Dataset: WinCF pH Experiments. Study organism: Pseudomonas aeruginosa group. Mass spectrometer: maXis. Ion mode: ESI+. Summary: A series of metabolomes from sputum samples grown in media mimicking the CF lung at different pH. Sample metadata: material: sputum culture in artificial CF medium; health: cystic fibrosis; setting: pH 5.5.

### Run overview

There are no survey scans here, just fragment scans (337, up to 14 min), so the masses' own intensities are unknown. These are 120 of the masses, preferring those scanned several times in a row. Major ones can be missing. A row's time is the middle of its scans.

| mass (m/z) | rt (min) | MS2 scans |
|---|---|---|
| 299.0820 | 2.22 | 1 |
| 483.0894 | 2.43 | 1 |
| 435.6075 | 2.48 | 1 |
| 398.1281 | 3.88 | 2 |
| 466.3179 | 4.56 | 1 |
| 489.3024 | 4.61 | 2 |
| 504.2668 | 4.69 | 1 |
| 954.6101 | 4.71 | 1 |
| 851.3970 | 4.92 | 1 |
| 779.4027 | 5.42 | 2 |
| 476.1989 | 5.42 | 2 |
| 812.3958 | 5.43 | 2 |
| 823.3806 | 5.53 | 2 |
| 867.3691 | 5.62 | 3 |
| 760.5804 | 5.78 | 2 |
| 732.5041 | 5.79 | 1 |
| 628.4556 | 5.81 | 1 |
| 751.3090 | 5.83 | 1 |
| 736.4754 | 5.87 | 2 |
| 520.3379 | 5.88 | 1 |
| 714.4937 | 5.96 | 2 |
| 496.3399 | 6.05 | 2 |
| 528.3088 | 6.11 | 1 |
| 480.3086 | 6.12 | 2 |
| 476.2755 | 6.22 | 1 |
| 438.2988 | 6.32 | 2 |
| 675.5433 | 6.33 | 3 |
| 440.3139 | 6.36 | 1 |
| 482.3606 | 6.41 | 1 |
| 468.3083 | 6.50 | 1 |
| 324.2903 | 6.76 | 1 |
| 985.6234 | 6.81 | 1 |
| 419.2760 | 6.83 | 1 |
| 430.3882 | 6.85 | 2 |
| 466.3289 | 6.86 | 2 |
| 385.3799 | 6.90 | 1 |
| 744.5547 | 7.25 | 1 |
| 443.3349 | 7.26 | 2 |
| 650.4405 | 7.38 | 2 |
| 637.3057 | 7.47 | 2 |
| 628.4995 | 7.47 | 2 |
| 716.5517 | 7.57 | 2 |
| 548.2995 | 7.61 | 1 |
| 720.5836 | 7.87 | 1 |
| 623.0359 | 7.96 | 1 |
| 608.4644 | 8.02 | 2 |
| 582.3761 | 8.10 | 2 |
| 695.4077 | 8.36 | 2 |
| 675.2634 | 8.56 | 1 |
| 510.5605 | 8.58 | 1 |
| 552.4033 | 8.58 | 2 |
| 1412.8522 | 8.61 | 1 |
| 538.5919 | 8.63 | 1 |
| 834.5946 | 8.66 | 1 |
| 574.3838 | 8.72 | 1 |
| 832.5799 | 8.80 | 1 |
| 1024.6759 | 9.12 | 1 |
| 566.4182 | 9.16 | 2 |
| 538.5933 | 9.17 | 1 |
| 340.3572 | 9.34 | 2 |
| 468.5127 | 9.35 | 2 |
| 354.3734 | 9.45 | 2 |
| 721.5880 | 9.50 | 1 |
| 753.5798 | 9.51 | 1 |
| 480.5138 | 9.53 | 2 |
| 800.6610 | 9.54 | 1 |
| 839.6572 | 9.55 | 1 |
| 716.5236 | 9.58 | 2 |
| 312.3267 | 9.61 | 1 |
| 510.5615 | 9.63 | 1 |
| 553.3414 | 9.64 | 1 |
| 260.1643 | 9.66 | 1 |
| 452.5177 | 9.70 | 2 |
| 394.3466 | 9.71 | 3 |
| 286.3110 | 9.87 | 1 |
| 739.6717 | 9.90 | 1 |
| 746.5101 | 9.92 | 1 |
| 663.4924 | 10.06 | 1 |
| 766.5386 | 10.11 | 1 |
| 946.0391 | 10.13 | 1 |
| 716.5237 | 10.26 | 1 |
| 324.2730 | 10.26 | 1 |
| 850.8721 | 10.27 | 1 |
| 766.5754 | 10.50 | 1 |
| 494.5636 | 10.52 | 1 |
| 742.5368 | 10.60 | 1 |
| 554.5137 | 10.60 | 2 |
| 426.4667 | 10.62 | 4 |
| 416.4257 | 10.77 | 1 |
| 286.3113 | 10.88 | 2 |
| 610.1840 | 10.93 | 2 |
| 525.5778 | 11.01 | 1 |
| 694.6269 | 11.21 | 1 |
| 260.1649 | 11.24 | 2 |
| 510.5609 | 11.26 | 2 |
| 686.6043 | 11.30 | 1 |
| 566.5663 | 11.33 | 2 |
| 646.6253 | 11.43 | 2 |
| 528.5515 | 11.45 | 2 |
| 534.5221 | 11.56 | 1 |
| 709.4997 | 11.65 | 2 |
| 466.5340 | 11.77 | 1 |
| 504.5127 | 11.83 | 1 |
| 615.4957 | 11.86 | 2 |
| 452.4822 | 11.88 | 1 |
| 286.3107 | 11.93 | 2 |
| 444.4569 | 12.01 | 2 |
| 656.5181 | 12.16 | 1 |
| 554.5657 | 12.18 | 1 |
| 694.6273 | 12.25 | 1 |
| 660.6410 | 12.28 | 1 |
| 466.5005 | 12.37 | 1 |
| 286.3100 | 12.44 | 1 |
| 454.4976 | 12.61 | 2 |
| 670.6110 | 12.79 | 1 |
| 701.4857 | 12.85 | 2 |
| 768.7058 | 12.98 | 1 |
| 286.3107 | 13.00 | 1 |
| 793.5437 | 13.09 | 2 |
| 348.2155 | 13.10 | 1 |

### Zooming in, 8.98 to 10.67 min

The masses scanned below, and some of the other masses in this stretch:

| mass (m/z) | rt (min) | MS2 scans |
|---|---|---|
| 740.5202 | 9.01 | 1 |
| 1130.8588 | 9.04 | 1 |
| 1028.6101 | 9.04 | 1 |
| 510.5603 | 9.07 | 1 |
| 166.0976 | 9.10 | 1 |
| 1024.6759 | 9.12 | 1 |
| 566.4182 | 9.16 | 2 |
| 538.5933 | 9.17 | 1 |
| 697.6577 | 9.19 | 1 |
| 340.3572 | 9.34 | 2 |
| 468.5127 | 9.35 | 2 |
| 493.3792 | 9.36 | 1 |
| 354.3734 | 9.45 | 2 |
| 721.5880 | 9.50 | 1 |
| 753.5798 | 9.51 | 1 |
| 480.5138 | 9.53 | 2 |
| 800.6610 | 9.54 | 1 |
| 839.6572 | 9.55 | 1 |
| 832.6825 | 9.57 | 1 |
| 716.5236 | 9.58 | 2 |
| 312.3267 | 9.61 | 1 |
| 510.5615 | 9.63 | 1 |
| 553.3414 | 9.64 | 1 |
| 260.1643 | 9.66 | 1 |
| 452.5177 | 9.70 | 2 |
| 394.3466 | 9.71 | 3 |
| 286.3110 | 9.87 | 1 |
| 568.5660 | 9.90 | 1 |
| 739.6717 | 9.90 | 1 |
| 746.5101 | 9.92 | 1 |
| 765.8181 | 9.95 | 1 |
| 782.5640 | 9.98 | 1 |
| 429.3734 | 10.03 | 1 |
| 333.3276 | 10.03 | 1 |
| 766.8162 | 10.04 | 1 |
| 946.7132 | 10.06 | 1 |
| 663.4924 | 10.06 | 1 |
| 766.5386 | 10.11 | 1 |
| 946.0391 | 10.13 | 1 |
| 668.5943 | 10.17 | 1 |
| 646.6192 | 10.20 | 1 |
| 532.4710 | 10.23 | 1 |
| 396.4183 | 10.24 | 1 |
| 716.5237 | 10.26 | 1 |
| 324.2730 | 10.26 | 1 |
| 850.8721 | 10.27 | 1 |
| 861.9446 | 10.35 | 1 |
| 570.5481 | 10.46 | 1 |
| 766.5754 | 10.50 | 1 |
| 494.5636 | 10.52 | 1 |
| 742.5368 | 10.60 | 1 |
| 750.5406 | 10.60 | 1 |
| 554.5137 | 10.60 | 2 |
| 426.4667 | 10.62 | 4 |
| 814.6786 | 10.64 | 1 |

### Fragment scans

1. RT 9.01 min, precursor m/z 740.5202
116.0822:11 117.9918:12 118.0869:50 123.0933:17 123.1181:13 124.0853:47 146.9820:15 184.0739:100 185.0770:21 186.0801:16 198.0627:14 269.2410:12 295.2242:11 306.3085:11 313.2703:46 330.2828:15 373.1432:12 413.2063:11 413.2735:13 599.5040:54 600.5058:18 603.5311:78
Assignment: Best ion formula, uncertain: C41H75NO8P+.
Annotated peaks: 118.0869 C5H12NO2+; 184.0739 C5H15NO4P+; 413.2063 C21H34O6P+; 599.5040 C39H67O4+; 603.5311 C39H71O4+

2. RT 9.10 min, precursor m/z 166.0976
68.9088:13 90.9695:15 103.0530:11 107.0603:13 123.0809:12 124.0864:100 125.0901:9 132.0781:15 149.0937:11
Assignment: Ion C8H12N3O+, likely [M+H]+ of C8H11N3O; structure open.
Annotated peaks: 107.0603 C6H7N2+ (loss of C2H5NO); 124.0864 C6H10N3+ (loss of C2H2O); 149.0937 C8H11N3+•
Candidates for C8H11N3O [M+H]+, with the chance of each: N-(4,6-dimethylpyrimidin-2-yl)acetamide, CC(=O)Nc1nc(C)cc(C)n1 (0.18); something else (0.82)

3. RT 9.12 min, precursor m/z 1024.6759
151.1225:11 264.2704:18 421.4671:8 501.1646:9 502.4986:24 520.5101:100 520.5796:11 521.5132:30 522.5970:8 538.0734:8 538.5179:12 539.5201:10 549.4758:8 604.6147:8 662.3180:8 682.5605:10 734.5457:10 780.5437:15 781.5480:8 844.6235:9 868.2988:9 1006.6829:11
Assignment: Ion C52H98NO18+, likely [M+H]+ of C52H97NO18; structure open. Some main peaks are unassigned, so the spectrum may be mixed.

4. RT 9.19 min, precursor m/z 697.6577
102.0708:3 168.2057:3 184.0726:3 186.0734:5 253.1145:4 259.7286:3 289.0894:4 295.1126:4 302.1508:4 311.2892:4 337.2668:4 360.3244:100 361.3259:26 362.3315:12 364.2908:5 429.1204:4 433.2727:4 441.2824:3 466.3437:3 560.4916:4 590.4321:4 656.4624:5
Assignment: Ion formula C44H86N2NaO2+; adduct and structure open. This ion alone may not settle the call.

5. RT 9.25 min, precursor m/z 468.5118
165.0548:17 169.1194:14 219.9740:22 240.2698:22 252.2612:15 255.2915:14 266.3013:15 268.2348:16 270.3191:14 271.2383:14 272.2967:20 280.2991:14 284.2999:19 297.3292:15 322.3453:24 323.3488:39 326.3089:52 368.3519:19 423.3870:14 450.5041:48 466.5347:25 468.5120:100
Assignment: Best ion formula, uncertain: C31H66NO+. A better scan would help confirm this. Some main peaks are unassigned, so the spectrum may be mixed.

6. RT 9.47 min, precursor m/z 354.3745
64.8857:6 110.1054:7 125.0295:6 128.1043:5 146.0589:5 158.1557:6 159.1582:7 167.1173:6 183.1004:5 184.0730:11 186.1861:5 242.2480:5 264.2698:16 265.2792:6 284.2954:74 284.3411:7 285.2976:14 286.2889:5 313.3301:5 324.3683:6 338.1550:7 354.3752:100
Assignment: Ion C23H48NO+, likely [M+H]+ of C23H47NO; structure open.
Annotated peaks: 186.1861 C11H24NO+; 242.2480 C15H32NO+; 284.2954 C18H38NO+ (loss of C5H10); 354.3752 C23H48NO+ (precursor)

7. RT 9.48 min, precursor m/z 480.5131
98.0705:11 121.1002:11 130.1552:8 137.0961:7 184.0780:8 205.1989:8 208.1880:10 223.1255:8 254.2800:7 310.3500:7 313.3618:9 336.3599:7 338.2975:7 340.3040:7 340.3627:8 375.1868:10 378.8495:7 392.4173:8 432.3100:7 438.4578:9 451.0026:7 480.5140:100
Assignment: Best ion formula, uncertain: C32H66NO+.

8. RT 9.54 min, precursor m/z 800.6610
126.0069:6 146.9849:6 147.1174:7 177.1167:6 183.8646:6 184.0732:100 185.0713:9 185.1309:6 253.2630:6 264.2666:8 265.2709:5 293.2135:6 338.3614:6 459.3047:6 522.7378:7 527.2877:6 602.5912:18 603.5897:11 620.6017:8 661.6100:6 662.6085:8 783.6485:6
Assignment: Ion C45H91N3O6P+, likely [M+NH4]+ of C45H87N2O6P; structure open.
Annotated peaks: 146.9849 C4H4O4P+; 147.1174 C11H15+; 184.0732 C5H15NO4P+; 253.2630 C16H33N2+; 264.2666 C18H34N+

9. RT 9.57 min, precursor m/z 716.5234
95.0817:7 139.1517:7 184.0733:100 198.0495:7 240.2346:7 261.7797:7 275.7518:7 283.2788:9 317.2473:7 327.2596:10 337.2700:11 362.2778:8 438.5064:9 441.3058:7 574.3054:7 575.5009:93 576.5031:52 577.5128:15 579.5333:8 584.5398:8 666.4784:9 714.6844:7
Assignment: Ion formula C39H75NO8P+; adduct and structure open. Class: Glycerophospholipids.
Annotated peaks: 184.0733 C5H15NO4P+; 317.2473 C21H33O2+; 575.5009 C37H67O4+; 579.5333 C37H71O4+

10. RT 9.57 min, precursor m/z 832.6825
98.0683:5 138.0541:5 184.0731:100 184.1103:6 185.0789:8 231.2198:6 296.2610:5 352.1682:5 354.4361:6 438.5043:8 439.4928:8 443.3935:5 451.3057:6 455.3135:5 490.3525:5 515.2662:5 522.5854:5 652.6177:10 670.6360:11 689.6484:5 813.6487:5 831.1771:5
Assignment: [M+H]+ of PC 39:0, C47H94NO8P (rule-based lipid annotation).
Annotated peaks: 138.0541 C7H8NO2+; 184.0731 C5H15NO4P+; 184.1103 C6H19NO3P+; 438.5043 C30H64N+; 670.6360 C41H84NO5+

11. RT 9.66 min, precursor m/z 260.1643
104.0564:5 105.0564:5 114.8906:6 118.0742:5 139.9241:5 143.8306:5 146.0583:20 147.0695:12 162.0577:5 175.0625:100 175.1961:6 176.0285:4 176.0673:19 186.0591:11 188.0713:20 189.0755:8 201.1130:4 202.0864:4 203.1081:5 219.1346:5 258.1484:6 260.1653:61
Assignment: Tentatively 2-heptyl-3-hydroxy-4(1H)-Quinolone, CCCCCCCc1nc2ccccc2c(O)c1O (C16H21NO2, [M+H]+). A better scan would help confirm this.
Annotated peaks: 175.0625 C10H9NO2+•; 188.0713 C11H10NO2+ (loss of C5H12); 202.0864 C12H12NO2+ (loss of C4H10); 260.1653 C16H22NO2+ (precursor)
Candidates for C16H21NO2 [M+H]+, with the chance of each: 2-heptyl-3-hydroxy-4(1H)-Quinolone, CCCCCCCc1nc2ccccc2c(O)c1O (0.66); something else (0.34)

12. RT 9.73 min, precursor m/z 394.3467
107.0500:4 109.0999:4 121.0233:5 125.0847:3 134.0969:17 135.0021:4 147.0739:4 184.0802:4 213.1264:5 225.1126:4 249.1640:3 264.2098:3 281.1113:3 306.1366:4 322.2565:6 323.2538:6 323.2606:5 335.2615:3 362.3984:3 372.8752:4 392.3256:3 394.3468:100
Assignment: Ion formula C28H44N+; adduct and structure open. A better scan would help confirm this.

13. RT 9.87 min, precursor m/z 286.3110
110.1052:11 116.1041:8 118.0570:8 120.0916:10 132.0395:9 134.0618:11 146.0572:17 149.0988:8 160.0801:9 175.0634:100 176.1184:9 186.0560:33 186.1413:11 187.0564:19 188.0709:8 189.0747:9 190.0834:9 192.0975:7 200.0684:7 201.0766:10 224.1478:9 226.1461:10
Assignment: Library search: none. No confident formula.

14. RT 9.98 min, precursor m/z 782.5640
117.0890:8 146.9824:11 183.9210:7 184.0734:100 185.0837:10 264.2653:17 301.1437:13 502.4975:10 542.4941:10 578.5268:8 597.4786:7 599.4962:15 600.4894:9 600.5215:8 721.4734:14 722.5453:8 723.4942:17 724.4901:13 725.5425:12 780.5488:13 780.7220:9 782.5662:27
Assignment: Best ion formula, uncertain: C42H82NNaO8P+.
Annotated peaks: 146.9824 C2H5NaO4P+; 185.0837 C12H11NO+•; 264.2653 C16H35NNa+; 301.1437 C18H21O4+; 542.4941 C36H64NO2+; 722.5453 C40H78NNaO6P+ (loss of C2H4O2); 723.4942 C39H73NaO8P+ (loss of C3H9N); 724.4901 C38H72NNaO8P+ (loss of C4H10); 782.5662 C42H82NNaO8P+ (precursor)

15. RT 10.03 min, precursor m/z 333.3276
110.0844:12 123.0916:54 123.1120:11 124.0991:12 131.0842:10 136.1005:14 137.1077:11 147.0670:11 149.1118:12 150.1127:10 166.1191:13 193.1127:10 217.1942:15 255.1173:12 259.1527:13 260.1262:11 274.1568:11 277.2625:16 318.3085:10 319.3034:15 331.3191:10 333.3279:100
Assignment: Best ion formula, uncertain: C22H41N2+. A better scan would help confirm this.

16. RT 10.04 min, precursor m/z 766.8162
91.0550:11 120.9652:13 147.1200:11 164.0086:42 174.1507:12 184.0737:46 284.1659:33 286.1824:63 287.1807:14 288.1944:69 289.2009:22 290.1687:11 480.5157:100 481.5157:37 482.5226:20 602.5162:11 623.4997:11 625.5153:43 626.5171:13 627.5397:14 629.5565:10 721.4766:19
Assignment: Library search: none. No confident formula. Low-mass fragments fit 91.0550 C7H7+.

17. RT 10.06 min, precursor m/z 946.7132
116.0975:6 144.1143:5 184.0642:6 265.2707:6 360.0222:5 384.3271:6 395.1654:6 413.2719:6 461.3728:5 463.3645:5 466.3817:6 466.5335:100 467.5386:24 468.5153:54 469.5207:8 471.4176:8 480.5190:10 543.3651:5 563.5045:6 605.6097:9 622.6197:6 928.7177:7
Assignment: A weak lead: Hex2Cer 40:1;O2, C52H99NO13, [M+H]+. A better scan would help confirm this.
Annotated peaks: 384.3271 C26H42NO+; 413.2719 C19H41O9+; 466.5335 C32H68N+; 468.5153 C31H66NO+; 471.4176 C32H55O2+; 563.5045 C36H67O4+

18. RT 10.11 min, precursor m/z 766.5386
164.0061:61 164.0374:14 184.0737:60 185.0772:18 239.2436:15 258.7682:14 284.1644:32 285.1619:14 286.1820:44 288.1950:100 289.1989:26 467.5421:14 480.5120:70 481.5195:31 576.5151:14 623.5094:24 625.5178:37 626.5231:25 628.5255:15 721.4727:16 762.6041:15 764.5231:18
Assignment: Best ion formula, uncertain: C43H77NO8P+.
Annotated peaks: 184.0737 C5H15NO4P+; 284.1644 C18H22NO2+; 288.1950 C18H26NO2+; 480.5120 C32H66NO+; 576.5151 C40H66NO+; 625.5178 C41H69O4+; 626.5231 C37H73NO4P+

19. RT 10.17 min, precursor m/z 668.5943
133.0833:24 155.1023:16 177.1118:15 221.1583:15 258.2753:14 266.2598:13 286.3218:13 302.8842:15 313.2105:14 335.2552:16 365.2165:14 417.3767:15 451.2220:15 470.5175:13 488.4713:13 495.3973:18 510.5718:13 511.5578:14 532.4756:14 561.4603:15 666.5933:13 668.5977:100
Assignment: Best ion formula, uncertain: C42H79NNaO3+. This ion alone may not settle the call. Some main peaks are unassigned, so the spectrum may be mixed.

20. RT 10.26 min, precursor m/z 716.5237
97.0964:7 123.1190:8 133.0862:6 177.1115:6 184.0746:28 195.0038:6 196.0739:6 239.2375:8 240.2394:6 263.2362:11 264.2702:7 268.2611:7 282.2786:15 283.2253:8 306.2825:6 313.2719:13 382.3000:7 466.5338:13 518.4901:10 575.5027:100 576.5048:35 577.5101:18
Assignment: Ion formula C39H75NO8P+; adduct and structure open. Class: Glycerophospholipids.
Annotated peaks: 195.0038 C5H8O6P+; 196.0739 C6H15NO4P+; 239.2375 C16H31O+; 263.2362 C18H31O+; 282.2786 C18H36NO+; 283.2253 C17H31O3+; 313.2719 C19H37O3+; 466.5338 C32H68N+; 518.4901 C34H64NO2+; 575.5027 C37H67O4+

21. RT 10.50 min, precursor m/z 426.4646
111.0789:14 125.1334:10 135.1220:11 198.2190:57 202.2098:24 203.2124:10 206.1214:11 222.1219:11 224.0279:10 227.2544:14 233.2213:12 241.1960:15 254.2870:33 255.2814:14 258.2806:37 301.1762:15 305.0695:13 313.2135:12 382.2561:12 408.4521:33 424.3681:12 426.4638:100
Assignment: Best ion formula, uncertain: C28H60NO+. A better scan would help confirm this. Some main peaks are unassigned, so the spectrum may be mixed.

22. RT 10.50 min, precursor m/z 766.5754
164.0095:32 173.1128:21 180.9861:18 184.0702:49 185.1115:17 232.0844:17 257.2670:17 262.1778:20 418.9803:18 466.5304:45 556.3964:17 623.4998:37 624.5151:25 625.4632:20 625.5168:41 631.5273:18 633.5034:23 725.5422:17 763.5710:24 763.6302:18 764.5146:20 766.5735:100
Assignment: Best ion formula, uncertain: C44H81NO7P+.

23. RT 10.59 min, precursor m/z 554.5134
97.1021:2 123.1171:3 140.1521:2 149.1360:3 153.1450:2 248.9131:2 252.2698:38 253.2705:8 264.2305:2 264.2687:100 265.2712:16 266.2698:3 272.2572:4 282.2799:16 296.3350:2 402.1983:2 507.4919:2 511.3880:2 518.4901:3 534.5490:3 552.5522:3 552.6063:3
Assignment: Ion C34H68NO4+, likely [M+H]+ of C34H67NO4; structure open.
Annotated peaks: 252.2698 C17H34N+; 264.2687 C18H34N+; 282.2799 C18H36NO+

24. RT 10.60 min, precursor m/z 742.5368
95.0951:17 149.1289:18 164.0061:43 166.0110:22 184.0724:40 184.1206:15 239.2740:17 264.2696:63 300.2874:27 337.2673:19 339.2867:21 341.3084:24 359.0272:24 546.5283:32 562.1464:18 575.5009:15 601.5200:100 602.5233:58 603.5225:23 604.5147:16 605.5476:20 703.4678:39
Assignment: Best ion formula, uncertain: C41H77NO8P+.
Annotated peaks: 184.0724 C5H15NO4P+; 239.2740 C17H35+; 264.2696 C18H34N+; 300.2874 C18H38NO2+; 341.3084 C24H39N+•; 575.5009 C37H67O4+; 601.5200 C39H69O4+; 602.5233 C35H73NO4P+; 605.5476 C39H73O4+

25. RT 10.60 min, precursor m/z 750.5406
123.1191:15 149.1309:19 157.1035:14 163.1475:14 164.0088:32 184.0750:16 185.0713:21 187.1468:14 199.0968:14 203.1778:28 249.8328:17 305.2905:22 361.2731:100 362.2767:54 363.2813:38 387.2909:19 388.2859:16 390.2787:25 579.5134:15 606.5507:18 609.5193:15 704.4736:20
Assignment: Best ion formula, uncertain: C43H77NO7P+. Class: Glycerophospholipids.
Annotated peaks: 163.1475 C12H19+; 184.0750 C12H10NO+; 187.1468 C14H19+; 199.0968 C10H15O4+; 203.1778 C15H23+; 361.2731 C23H37O3+; 387.2909 C25H39O3+; 388.2859 C24H38NO3+; 704.4736 C41H69O7P+•

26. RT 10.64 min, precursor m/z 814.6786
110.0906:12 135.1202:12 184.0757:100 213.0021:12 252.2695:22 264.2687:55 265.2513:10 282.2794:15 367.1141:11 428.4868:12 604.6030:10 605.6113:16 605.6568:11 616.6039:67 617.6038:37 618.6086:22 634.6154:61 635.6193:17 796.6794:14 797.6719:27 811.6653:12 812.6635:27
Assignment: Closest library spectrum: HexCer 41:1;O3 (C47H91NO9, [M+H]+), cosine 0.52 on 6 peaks; too weak to name it. No confident formula. Losses from the precursor: C6H12O6 to 634.6154.

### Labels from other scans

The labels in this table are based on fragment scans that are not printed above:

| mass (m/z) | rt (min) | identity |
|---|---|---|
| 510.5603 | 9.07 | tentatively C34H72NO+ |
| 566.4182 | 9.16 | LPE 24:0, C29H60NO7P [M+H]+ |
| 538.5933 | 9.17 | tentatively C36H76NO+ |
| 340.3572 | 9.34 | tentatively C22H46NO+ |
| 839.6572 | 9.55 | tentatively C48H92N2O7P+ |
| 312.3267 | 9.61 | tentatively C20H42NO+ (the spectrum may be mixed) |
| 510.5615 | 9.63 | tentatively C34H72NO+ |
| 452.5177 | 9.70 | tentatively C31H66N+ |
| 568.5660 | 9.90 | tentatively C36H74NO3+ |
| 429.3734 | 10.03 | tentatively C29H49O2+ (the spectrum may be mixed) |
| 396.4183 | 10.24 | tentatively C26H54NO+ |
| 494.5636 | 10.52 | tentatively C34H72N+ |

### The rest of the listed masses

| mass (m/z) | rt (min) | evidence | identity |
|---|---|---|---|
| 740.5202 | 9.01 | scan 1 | tentatively C41H75NO8P+ |
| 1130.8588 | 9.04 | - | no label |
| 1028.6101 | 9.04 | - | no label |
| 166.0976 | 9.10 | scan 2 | probably C8H11N3O [M+H]+ |
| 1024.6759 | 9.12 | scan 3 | probably C52H97NO18 [M+H]+ (the spectrum may be mixed) |
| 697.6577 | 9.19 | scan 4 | probably C44H86N2NaO2+ |
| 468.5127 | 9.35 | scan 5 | tentatively C31H66NO+ (the spectrum may be mixed) |
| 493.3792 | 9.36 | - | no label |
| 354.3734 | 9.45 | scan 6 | probably C23H47NO [M+H]+ |
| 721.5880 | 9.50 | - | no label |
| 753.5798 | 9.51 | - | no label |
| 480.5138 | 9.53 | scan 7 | tentatively C32H66NO+ |
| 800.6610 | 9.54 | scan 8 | probably C45H87N2O6P [M+NH4]+ |
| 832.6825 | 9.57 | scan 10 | PC 39:0, C47H94NO8P [M+H]+ |
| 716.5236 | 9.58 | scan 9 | C39H75NO8P+ |
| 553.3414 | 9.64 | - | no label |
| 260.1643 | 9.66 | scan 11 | tentatively 2-heptyl-3-hydroxy-4(1H)-Quinolone, C16H21NO2 [M+H]+ |
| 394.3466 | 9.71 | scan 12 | probably C28H44N+ |
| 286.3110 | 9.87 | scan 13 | no label |
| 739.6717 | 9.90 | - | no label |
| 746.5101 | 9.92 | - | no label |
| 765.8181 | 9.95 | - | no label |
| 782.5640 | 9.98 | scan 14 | tentatively C42H82NNaO8P+ |
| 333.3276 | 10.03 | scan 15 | tentatively C22H41N2+ |
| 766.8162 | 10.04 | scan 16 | no label |
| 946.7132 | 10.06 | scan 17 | tentatively Hex2Cer 40:1;O2, C52H99NO13 [M+H]+ |
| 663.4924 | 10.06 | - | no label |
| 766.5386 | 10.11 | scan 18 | tentatively C43H77NO8P+ |
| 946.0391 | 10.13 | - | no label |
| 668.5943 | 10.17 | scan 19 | tentatively C42H79NNaO3+ (the spectrum may be mixed) |
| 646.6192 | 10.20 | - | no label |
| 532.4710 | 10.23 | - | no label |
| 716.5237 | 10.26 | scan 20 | C39H75NO8P+ |
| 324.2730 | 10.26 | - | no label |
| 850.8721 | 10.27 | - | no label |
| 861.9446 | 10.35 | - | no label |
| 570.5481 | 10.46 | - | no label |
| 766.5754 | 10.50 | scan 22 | tentatively C44H81NO7P+ |
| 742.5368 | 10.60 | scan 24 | tentatively C41H77NO8P+ |
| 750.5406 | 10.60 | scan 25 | tentatively C43H77NO7P+ |
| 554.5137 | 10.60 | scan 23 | probably C34H67NO4 [M+H]+ |
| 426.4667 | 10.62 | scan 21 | tentatively C28H60NO+ (the spectrum may be mixed) |
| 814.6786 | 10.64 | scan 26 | no label |